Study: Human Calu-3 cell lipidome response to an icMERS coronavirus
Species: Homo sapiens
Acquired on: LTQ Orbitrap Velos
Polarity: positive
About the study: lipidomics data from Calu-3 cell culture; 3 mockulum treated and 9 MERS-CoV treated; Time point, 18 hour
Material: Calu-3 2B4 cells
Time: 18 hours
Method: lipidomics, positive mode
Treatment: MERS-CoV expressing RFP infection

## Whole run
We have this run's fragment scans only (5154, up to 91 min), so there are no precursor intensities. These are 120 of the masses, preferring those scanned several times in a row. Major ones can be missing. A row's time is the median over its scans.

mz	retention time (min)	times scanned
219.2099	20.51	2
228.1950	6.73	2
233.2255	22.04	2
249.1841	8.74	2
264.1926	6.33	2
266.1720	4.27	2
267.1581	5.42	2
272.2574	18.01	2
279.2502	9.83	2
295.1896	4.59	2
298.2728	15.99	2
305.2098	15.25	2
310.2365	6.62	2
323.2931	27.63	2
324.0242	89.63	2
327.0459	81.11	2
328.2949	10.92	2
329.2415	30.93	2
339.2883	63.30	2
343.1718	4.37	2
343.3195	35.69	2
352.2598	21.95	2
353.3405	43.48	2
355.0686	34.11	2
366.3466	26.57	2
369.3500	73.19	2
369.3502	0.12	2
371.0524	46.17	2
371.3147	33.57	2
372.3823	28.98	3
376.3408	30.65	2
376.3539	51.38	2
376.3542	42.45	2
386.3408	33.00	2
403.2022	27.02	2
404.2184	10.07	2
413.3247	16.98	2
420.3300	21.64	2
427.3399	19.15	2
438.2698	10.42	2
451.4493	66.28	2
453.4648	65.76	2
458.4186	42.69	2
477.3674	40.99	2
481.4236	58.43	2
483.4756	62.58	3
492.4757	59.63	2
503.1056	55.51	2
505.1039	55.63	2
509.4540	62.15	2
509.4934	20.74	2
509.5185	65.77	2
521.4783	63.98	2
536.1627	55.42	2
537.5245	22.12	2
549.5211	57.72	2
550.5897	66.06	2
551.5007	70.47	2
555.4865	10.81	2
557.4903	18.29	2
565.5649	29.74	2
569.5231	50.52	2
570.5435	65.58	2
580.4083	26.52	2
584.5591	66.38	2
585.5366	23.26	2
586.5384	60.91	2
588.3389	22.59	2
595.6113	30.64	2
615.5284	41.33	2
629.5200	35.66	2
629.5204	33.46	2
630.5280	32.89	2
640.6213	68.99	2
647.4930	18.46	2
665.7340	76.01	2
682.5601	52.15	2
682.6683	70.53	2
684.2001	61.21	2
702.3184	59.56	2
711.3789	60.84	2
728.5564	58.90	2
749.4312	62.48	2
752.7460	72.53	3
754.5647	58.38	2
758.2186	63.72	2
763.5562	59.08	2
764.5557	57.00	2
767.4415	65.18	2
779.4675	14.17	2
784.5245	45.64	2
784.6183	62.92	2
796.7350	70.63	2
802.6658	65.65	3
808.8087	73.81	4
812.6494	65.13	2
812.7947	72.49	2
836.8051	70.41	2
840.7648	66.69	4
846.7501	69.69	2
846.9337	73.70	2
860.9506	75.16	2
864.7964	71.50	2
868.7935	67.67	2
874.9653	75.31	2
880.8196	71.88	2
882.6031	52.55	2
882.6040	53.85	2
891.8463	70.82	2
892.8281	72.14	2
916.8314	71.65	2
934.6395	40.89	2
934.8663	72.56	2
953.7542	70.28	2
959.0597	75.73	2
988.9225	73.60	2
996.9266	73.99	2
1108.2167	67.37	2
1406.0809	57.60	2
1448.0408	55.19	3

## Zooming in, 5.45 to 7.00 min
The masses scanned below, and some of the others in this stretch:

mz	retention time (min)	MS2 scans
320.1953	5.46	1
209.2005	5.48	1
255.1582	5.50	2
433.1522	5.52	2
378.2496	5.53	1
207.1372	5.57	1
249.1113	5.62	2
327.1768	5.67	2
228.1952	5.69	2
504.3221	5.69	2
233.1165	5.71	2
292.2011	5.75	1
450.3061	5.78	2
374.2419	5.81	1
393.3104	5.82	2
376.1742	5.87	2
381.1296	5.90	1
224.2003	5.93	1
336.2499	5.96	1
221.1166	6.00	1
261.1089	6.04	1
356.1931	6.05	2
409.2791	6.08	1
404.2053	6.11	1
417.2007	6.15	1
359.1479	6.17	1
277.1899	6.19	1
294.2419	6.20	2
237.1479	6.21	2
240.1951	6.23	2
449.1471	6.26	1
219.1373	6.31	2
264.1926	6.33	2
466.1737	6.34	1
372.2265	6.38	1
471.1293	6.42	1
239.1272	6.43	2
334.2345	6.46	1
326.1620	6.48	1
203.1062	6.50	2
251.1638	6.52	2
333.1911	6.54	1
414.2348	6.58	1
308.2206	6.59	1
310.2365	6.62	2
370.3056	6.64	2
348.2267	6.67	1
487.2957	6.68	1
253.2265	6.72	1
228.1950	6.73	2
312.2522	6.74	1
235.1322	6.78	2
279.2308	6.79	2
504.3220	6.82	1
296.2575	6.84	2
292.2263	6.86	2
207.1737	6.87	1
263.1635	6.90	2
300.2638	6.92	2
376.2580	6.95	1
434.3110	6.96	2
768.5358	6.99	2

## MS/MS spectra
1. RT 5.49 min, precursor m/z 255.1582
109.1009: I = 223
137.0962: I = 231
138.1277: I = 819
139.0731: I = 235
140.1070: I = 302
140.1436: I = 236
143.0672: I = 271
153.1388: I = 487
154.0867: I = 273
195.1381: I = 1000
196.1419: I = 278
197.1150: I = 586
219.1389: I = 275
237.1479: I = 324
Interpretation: Tentative composition C14H23O4+. A better scan would help confirm this.

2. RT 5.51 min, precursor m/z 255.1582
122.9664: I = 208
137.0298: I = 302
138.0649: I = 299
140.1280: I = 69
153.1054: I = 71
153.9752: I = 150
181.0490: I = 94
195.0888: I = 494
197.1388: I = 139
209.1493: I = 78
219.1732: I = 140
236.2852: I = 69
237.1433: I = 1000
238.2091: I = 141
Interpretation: Tentative composition C14H23O4+. A better scan would help confirm this. Much of the strong signal is not assigned to this ion.

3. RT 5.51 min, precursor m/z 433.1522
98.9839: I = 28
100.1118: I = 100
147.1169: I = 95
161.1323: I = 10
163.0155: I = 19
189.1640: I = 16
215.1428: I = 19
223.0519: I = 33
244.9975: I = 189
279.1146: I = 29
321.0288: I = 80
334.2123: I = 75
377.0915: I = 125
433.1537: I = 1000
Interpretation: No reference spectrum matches. No formula scored well. Losses from the precursor: C4H8 to 377.0915. Fragments with one fitting formula: 161.1323 C12H17+, 147.1169 C11H15+, 100.1118 C6H14N+.

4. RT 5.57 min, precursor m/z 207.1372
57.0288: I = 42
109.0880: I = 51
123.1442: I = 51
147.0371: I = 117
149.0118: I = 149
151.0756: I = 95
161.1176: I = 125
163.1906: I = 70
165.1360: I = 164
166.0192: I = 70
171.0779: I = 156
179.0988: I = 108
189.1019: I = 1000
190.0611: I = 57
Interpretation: The ion is C13H19O2+. A better scan would help confirm this. Much of the strong signal is not assigned to this ion.

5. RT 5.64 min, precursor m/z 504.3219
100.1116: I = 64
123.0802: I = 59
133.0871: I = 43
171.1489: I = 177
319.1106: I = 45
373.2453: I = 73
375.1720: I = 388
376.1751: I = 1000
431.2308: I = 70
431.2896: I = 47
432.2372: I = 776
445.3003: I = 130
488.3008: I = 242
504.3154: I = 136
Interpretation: Tentative composition C29H47NO4P+. Another ion of the same compound would help confirm this. Much of the strong signal is not assigned to this ion.

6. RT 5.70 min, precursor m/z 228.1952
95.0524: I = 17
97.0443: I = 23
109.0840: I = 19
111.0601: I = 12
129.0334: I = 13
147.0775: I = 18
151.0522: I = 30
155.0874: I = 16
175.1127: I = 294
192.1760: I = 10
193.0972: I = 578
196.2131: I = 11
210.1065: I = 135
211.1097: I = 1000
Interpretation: Tentative composition C13H26NO2+. A better scan would help confirm this. Much of the strong signal is not assigned to this ion.

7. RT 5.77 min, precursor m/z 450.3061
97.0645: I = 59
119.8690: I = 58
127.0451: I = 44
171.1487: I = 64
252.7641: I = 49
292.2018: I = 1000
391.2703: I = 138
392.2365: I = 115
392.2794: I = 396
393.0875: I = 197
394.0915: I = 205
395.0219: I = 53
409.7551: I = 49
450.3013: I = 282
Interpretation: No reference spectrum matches. No formula scored well.

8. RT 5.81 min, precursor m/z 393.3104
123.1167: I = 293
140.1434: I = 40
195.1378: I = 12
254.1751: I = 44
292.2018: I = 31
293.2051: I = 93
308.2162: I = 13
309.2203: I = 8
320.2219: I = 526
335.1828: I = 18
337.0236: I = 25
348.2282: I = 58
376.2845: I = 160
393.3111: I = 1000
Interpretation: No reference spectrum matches. Formula candidates: C23H41N2O3+, score 0.89. If right, neutral C23H40N2O3, [M+H]+. Under C23H41N2O3+: assigned product ions: 376.2845 C23H38NO3+, 320.2219 C19H30NO3+, 254.1751 C14H24NO3+, 140.1434 C9H18N+, 123.1167 C9H15+. Losses from the precursor: NH3 to 376.2845.

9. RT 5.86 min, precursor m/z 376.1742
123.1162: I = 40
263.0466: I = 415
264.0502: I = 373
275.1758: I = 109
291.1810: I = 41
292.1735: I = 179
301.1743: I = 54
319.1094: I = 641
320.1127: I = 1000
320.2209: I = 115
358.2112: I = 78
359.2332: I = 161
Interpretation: Tentative composition C20H26NO6+. A better scan would help confirm this.

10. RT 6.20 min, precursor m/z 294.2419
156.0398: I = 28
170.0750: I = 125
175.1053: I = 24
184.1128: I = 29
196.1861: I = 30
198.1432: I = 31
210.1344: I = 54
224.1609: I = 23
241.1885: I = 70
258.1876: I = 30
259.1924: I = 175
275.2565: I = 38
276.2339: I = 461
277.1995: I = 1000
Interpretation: The ion is C18H32NO2+. A better scan would help confirm this. Much of the strong signal is not assigned to this ion.

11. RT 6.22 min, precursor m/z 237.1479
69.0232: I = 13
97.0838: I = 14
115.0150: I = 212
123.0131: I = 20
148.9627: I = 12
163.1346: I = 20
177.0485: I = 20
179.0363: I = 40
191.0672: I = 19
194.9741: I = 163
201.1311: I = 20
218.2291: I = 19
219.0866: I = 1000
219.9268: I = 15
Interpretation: The ion is C14H21O3+. A better scan would help confirm this. Much of the strong signal is not assigned to this ion.

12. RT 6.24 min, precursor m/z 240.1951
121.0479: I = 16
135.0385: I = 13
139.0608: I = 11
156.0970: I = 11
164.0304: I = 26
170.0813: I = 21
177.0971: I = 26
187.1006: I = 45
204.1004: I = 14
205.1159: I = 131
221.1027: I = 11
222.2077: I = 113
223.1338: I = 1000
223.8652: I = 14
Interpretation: The ion is C14H26NO2+. A better scan would help confirm this. Much of the strong signal is not assigned to this ion.

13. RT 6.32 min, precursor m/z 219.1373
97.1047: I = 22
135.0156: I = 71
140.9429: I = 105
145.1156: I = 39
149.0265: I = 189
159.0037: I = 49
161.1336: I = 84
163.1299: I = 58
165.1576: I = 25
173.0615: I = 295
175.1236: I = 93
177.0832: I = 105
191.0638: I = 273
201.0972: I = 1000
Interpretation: The ion is C14H19O2+. A better scan would help confirm this. Much of the strong signal is not assigned to this ion.

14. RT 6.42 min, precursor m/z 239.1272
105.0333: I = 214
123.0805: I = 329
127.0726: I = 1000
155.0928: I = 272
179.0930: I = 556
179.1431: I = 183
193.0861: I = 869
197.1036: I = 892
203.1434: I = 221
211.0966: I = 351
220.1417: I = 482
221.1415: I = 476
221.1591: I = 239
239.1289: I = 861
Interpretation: Tentative composition C13H19O4+. A better scan would help confirm this.

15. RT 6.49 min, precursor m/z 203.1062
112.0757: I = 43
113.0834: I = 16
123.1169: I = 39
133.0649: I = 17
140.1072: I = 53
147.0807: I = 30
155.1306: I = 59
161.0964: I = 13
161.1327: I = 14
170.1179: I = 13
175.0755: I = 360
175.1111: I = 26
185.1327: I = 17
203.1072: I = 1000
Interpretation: Tentative composition C13H15O2+. A better scan would help confirm this. (p = 0.79).
Peaks:
- m/z 203.1072 C13H15O2+ precursor
- m/z 175.1111 C12H15O+ loss of CO
- m/z 175.0755 C11H11O2+ loss of C2H4
- m/z 147.0807 C10H11O+ loss of C3H4O
- m/z 133.0649 C9H9O+ loss of C4H6O
Structure candidates, most likely first:
- Ethyl methyl-p-tolylglycidate, CCOC(=O)C1OC1(C)c1ccc(C)cc1 as [M+H-H2O]+, p=0.19
- 3,4-dimethoxytricyclo[6.2.1.02,7]undeca-2(7),3,5,9-tetraene, COc1ccc2c(c1OC)C1C=CC2C1 as [M+H]+, p=0.04
- 2,3,6,7,8,9-hexahydrobenzo[g]chromen-4-one, O=C1CCOc2cc3c(cc21)CCCC3 as [M+H]+, p=0.03
- other, p=0.74

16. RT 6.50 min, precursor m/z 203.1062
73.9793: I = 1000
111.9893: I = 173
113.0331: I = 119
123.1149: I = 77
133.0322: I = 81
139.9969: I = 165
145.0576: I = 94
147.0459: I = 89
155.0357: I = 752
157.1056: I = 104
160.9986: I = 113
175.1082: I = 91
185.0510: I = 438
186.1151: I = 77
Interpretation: Tentative composition C13H15O2+. A better scan would help confirm this. Much of the strong signal is not assigned to this ion.

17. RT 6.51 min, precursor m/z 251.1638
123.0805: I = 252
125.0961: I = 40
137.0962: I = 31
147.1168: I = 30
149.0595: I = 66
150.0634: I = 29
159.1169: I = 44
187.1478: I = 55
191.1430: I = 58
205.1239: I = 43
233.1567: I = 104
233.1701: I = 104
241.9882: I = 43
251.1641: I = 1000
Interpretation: C15H23O3+; most likely C15H22O3 as [M+H]+. No structure assigned. (p = 0.93).
Peaks:
- m/z 251.1641 C15H23O3+ precursor
- m/z 191.1430 C13H19O+ loss of C2H4O2
- m/z 187.1478 C14H19+ loss of CH2O2 + H2O
- m/z 159.1169 C12H15+ loss of C3H8O3
- m/z 149.0595 C9H9O2+
- m/z 147.1168 C11H15+
- m/z 137.0962 C9H13O+
- m/z 125.0961 C8H13O+
- m/z 123.0805 C8H11O+

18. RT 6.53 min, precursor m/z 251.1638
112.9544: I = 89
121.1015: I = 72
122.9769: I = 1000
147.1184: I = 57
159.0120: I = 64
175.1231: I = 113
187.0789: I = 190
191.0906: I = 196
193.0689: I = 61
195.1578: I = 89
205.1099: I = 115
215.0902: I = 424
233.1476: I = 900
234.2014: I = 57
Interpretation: The ion is C15H23O3+. A better scan would help confirm this. Much of the strong signal is not assigned to this ion.

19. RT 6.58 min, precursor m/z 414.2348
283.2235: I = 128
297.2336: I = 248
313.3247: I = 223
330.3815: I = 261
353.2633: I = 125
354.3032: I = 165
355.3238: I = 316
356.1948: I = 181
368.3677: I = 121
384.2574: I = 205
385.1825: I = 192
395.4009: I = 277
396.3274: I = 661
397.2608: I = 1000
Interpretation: The ion is C21H33N3NaO4+. Another ion of the same compound would help confirm this.

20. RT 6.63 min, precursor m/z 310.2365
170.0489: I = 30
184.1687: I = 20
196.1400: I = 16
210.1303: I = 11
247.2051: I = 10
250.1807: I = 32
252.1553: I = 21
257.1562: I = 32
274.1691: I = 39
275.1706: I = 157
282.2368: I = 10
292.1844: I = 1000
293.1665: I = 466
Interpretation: The ion is C18H32NO3+. A better scan would help confirm this. Much of the strong signal is not assigned to this ion.

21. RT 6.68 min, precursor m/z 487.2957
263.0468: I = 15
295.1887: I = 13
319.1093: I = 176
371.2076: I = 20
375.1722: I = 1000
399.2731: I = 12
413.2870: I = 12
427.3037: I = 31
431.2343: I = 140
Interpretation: [M+H]+ of C29H43O4P; best candidate, uncertain: CC(C)(C)c1cc2c(c(C(C)(C)C)c1)OP(=O)(O)Oc1c(cc(C(C)(C)C)cc1C(C)(C)C)C2. (p = 0.53).
Peaks:
- m/z 431.2343 C25H36O4P+ loss of C4H8
- m/z 375.1722 C21H28O4P+
- m/z 319.1093 C17H20O4P+
Structure candidates for C29H43O4P [M+H]+, most likely first:
- CC(C)(C)c1cc2c(c(C(C)(C)C)c1)OP(=O)(O)Oc1c(cc(C(C)(C)C)cc1C(C)(C)C)C2, p=0.53
- CC(C)(C)c1ccc2c(C(C)(C)C)c1Cc1c(C(C)(C)C)ccc(c1C(C)(C)C)OP(=O)(O)O2, p=0.04
- COP1(=O)Oc2c(cc(C(C)(C)C)cc2C(C)(C)C)-c2cc(C(C)(C)C)cc(C(C)(C)C)c2O1, p=0.04
- CC(C)(C)c1cc2c(c(C(C)(C)C)c1)Cc1c(cc(C(C)(C)C)cc1C(C)(C)C)OP(=O)(O)O2, p=0.04
- other, p=0.35

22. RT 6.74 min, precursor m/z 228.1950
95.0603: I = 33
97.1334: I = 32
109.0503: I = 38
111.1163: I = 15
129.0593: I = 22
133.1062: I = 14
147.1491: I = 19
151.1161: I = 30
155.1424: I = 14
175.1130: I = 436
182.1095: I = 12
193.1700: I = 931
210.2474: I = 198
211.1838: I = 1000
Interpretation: Tentative composition C13H26NO2+. A better scan would help confirm this. Much of the strong signal is not assigned to this ion.

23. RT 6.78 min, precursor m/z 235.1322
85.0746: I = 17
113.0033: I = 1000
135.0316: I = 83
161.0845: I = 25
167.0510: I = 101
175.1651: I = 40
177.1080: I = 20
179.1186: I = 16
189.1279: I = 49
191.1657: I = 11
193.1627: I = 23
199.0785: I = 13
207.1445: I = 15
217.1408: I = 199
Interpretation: The ion is C14H19O3+. A better scan would help confirm this. Much of the strong signal is not assigned to this ion.

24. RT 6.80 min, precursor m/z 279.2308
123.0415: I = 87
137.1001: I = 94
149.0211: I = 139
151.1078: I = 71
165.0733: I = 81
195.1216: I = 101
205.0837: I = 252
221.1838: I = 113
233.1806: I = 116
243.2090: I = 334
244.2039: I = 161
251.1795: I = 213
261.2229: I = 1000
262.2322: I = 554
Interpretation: Tentative composition C18H31O2+. Much of the strong signal is not assigned to this ion.

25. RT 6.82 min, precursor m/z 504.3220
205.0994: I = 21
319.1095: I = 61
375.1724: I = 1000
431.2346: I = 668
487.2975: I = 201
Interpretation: Tentative composition C29H47NO4P+. (p = 0.59).
Peaks:
- m/z 487.2975 C29H44O4P+ loss of NH3
- m/z 431.2346 C25H36O4P+ loss of C4H11N
- m/z 375.1724 C21H28O4P+
- m/z 319.1095 C17H20O4P+
Structure candidates for C29H43O4P [M+NH4]+, most likely first:
- CC(C)(C)c1cc2c(c(C(C)(C)C)c1)OP(=O)(O)Oc1c(cc(C(C)(C)C)cc1C(C)(C)C)C2, p=0.47
- other, p=0.53

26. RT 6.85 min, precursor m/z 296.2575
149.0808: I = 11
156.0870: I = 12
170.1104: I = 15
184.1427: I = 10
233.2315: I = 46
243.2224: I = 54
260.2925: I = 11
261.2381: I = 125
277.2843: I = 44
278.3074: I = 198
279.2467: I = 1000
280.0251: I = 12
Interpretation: The ion is C18H34NO2+. A better scan would help confirm this. Much of the strong signal is not assigned to this ion.

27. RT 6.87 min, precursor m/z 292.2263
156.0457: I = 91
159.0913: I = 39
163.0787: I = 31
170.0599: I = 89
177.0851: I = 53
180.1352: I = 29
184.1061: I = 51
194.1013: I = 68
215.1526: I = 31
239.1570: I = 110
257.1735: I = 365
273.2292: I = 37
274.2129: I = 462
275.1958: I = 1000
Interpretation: The ion is C18H30NO2+.

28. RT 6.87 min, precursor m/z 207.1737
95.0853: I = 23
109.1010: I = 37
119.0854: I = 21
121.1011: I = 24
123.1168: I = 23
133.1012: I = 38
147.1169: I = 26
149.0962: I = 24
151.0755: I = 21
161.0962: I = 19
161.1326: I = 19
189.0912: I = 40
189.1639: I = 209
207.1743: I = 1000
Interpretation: The ion is C14H23O+. (p = 1.00).
Peaks:
- m/z 207.1743 C14H23O+ precursor
- m/z 189.1639 C14H21+ loss of H2O
- m/z 161.1326 C12H17+ loss of C2H6O
- m/z 149.0962 C10H13O+ loss of C4H10
- m/z 147.1169 C11H15+ loss of C3H8O
- m/z 133.1012 C10H13+ loss of C4H10O
- m/z 123.1168 C9H15+ loss of C5H8O
- m/z 121.1011 C9H13+ loss of C5H10O
- m/z 119.0854 C9H11+ loss of C5H12O
- m/z 109.1010 C8H13+ loss of C6H10O
- m/z 95.0853 C7H11+

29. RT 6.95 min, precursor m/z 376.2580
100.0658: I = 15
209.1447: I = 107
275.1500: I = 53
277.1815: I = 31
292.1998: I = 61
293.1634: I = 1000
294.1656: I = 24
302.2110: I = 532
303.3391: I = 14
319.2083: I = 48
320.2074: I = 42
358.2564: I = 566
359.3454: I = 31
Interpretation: The ion is C21H34N3O3+. A better scan would help confirm this.

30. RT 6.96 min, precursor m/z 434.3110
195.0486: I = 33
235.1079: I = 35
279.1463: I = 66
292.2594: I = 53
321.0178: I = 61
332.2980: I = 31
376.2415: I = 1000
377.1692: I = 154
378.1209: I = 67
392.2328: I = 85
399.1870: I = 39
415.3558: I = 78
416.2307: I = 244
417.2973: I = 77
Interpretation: Tentative composition C23H40N5O3+. A better scan would help confirm this. Much of the strong signal is not assigned to this ion.

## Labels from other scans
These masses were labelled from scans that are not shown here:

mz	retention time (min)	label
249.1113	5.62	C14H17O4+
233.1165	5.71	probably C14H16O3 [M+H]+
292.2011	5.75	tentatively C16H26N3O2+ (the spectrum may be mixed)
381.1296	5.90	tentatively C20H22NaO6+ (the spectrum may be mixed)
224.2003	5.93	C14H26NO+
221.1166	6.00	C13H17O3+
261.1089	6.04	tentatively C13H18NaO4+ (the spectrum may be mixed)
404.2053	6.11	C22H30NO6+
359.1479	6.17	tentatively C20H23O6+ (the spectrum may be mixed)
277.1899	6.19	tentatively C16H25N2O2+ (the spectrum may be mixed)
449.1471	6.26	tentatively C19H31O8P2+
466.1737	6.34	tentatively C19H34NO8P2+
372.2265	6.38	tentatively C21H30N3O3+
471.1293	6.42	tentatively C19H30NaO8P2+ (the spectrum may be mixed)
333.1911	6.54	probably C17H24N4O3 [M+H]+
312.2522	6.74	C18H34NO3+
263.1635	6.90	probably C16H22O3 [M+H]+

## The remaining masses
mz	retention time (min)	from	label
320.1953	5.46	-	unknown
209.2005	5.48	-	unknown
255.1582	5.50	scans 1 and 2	tentatively C14H23O4+
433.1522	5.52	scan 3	unknown
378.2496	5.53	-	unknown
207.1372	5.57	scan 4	probably C13H19O2+ (the spectrum may be mixed)
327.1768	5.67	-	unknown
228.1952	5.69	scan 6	tentatively C13H26NO2+ (the spectrum may be mixed)
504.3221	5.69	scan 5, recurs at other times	tentatively C29H47NO4P+ (the spectrum may be mixed) (perhaps background, or a peak's tail)
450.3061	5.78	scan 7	unknown
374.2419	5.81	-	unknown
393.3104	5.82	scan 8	unknown
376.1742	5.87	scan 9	tentatively C20H26NO6+
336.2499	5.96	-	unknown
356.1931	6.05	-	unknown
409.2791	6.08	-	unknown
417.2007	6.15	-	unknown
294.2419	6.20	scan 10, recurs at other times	probably C18H32NO2+ (the spectrum may be mixed) (perhaps background, or a peak's tail)
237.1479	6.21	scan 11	probably C14H21O3+ (the spectrum may be mixed)
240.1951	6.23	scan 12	probably C14H26NO2+ (the spectrum may be mixed)
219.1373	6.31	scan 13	probably C14H19O2+ (the spectrum may be mixed)
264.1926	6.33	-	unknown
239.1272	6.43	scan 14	tentatively C13H19O4+
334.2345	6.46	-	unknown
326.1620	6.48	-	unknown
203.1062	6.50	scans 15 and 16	tentatively C13H15O2+
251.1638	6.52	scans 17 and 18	probably C15H22O3 [M+H]+
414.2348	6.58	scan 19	probably C21H33N3NaO4+
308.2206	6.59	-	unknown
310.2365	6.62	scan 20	probably C18H32NO3+ (the spectrum may be mixed)
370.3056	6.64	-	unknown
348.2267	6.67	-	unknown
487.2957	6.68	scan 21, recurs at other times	tentatively CC(C)(C)c1cc2c(c(C(C)(C)C)c1)OP(=O)(O)Oc1c(cc(C(C)(C)C)cc1C(C)(C)C)C2, C29H43O4P [M+H]+, usually a lab contaminant (perhaps background, or a peak's tail)
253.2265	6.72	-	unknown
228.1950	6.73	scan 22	tentatively C13H26NO2+ (the spectrum may be mixed)
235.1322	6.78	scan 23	probably C14H19O3+ (the spectrum may be mixed)
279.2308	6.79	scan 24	tentatively C18H31O2+ (the spectrum may be mixed)
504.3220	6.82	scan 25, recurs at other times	tentatively C29H47NO4P+ (perhaps background, or a peak's tail)
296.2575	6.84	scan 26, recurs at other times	probably C18H34NO2+ (the spectrum may be mixed) (perhaps background, or a peak's tail)
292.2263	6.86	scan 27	probably C18H30NO2+
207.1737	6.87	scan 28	C14H23O+
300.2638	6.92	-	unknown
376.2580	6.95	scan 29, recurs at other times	probably C21H34N3O3+ (perhaps background, or a peak's tail)
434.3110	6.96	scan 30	tentatively C23H40N5O3+ (the spectrum may be mixed)
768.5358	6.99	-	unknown